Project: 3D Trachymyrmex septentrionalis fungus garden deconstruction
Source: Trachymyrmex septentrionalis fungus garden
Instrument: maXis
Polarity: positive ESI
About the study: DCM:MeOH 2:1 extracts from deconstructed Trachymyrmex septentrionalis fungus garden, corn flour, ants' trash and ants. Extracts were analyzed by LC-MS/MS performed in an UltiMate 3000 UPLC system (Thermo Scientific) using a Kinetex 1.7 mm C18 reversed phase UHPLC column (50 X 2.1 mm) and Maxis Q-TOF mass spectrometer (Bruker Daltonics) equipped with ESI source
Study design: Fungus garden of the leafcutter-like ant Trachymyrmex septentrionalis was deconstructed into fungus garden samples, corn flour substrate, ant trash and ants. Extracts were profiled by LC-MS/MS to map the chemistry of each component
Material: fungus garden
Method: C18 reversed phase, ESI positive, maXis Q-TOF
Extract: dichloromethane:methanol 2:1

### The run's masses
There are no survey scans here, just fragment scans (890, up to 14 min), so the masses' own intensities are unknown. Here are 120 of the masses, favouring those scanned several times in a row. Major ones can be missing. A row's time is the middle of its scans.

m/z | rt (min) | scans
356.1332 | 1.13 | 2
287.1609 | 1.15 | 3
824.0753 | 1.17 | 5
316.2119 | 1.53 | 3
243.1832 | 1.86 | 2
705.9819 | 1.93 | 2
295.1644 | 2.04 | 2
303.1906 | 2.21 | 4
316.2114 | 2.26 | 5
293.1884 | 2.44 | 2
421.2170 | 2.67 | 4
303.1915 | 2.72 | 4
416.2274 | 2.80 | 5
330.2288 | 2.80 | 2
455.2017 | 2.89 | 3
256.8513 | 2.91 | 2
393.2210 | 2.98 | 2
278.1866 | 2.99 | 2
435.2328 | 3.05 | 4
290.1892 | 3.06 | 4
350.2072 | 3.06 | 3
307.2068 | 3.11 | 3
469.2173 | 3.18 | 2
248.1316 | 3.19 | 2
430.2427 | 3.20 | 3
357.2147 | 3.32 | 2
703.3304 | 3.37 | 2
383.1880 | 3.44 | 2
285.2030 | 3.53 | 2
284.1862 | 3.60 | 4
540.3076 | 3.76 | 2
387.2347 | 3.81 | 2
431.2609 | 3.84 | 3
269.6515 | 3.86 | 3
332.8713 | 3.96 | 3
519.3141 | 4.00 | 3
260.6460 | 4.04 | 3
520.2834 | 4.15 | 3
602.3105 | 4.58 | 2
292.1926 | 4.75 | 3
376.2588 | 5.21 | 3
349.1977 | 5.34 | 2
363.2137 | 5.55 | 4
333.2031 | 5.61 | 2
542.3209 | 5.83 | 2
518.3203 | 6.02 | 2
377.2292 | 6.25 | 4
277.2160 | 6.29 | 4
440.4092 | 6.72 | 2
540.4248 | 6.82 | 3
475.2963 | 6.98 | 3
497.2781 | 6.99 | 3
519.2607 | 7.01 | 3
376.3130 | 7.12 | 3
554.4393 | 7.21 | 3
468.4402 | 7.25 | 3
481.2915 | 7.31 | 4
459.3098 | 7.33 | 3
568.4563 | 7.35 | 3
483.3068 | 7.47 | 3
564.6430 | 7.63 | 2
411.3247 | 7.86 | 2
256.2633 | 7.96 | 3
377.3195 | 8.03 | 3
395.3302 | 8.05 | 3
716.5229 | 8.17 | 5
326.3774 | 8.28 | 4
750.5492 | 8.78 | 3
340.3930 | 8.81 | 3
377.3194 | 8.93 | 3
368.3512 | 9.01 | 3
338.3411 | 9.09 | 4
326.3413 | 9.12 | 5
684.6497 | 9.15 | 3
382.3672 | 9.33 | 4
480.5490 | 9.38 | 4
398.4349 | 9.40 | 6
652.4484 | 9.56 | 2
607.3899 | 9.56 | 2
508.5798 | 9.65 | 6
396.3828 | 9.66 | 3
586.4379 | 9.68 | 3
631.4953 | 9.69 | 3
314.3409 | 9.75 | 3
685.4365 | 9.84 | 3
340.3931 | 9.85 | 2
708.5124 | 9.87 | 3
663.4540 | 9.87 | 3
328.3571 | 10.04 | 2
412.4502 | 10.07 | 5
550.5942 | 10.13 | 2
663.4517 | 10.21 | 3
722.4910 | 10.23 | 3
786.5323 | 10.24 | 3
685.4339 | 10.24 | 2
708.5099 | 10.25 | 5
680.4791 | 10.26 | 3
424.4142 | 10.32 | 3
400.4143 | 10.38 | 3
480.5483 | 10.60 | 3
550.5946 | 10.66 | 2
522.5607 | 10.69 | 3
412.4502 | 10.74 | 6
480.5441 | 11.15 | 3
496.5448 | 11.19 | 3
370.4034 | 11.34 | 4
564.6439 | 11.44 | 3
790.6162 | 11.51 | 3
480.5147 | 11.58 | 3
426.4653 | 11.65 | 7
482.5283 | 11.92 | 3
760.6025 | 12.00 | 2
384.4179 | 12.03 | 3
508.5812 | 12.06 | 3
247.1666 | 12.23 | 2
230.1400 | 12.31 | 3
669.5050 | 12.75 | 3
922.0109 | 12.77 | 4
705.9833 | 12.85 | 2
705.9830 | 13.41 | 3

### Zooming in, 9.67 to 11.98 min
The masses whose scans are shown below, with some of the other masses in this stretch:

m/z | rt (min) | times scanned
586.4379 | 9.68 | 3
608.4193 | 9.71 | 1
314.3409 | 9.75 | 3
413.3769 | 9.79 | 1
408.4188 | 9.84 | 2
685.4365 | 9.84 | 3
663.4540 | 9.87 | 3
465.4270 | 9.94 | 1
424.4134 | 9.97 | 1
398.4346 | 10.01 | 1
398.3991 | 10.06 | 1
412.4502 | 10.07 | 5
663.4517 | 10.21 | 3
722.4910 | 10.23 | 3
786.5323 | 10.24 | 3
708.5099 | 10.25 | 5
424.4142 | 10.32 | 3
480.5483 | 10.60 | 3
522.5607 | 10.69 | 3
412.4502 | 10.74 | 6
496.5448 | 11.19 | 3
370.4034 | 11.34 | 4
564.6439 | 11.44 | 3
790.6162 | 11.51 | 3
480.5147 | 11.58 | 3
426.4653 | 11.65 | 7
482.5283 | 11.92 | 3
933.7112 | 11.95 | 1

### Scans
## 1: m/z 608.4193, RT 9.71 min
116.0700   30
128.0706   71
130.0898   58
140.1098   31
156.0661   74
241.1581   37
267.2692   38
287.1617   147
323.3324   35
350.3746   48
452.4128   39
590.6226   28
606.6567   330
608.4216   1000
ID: Best ion formula, uncertain: C36H60NNaO3P+. Another ion of the same compound would help confirm this.

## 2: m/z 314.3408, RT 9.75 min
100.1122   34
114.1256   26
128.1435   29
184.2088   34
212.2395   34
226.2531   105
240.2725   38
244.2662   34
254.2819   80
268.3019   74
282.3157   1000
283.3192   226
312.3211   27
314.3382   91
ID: Best ion formula, uncertain: C20H44NO+. This scan alone may not settle the call.
Peak formulas, by exact mass: 226.2531: C15H32N+ (loss of C5H12O); 268.3019: C18H38N+ (loss of C2H6O); 282.3157: C19H40N+ (loss of CH4O)

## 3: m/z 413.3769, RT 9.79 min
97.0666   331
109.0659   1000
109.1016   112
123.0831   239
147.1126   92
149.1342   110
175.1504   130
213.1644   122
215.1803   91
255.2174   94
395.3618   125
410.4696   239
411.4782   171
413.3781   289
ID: The ion is C29H49O+.

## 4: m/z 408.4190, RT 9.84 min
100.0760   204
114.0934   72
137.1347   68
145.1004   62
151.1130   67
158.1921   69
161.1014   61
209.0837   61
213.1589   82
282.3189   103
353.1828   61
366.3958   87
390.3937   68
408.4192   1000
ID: Best ion formula, uncertain: C27H54NO+. This scan alone may not settle the call.

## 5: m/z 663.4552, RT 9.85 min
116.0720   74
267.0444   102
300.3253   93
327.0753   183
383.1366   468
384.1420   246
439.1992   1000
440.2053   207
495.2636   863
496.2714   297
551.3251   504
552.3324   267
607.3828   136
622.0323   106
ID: The ion is C42H64O4P+. This scan alone may not settle the call.

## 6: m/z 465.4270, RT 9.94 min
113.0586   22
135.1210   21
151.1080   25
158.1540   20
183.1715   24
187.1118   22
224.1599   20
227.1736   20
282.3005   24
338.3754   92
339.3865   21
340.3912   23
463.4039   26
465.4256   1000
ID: By mass alone: 151.1080 C5H15N2O3+.

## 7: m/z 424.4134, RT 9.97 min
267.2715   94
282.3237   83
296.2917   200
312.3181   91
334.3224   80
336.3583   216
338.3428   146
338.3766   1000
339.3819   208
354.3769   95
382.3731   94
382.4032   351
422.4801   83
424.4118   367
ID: Best ion formula, uncertain: C27H54NO2+. This scan alone may not settle the call.

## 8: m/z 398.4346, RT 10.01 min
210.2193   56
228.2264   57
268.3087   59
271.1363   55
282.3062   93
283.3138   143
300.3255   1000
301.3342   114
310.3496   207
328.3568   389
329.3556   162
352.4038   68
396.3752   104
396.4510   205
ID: Best ion formula, uncertain: C26H56NO+. This scan alone may not settle the call.
Peak formulas, by exact mass: 300.3255: C19H42NO+ (loss of C7H14); 310.3496: C21H44N+ (loss of C5H12O); 328.3568: C21H46NO+ (loss of C5H10)

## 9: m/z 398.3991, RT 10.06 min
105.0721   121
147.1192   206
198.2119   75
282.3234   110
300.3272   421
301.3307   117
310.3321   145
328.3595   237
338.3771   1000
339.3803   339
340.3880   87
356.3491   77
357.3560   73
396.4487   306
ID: The ion is C25H52NO2+.
Peak formulas, by exact mass: 300.3272: C19H42NO+ (loss of C6H10O); 328.3595: C21H46NO+ (loss of C4H6O); 338.3771: C23H48N+ (loss of C2H4O2)

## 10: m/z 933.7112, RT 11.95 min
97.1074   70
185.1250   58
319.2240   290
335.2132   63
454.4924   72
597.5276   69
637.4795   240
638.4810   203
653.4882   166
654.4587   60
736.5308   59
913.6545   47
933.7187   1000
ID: Best ion formula, uncertain: C57H98NaO8+.
Peak formulas, by exact mass: 319.2240: C18H32NaO3+; 637.4795: C39H66NaO5+; 638.4810: C37H66O8+•; 736.5308: C44H73NaO7+•; 933.7187: precursor

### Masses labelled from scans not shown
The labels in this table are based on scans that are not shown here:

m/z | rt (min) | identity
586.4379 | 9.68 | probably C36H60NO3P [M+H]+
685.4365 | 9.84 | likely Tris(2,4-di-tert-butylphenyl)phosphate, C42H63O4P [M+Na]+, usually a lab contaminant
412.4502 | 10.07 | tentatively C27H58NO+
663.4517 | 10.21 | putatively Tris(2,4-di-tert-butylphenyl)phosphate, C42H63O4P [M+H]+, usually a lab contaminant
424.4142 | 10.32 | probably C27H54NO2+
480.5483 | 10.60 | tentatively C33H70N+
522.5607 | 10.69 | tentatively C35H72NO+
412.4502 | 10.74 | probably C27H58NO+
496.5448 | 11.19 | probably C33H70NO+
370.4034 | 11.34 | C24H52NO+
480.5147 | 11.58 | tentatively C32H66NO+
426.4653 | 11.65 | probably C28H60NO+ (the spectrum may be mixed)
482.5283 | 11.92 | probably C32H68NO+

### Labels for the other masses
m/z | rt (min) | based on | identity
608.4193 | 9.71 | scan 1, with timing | probably [M+Na]+ of the molecule that gives 586.4379 (C36H60NO3P)
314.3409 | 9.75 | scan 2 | tentatively C20H44NO+
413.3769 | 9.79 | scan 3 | probably C29H49O+
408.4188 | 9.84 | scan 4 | tentatively C27H54NO+
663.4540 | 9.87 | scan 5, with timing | probably [M+H]+ of the molecule that gives 685.4365 (likely Tris(2,4-di-tert-butylphenyl)phosphate), usually a lab contaminant
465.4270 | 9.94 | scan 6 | unknown
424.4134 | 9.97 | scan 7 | tentatively C27H54NO2+
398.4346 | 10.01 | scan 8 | tentatively C26H56NO+
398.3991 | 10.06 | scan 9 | C25H52NO2+
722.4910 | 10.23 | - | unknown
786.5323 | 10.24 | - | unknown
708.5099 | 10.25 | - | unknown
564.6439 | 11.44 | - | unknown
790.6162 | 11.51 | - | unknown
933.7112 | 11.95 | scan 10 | tentatively C57H98NaO8+

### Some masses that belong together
- At 9.68 min, 2 masses probably come from one molecule, C36H60NO3P: 586.4379 [M+H]+ and 608.4193 [M+Na]+.
- At 9.84 min, 2 masses probably come from one molecule, likely Tris(2,4-di-tert-butylphenyl)phosphate (C42H63O4P), usually a lab contaminant: 685.4365 [M+Na]+ and 663.4540 [M+H]+.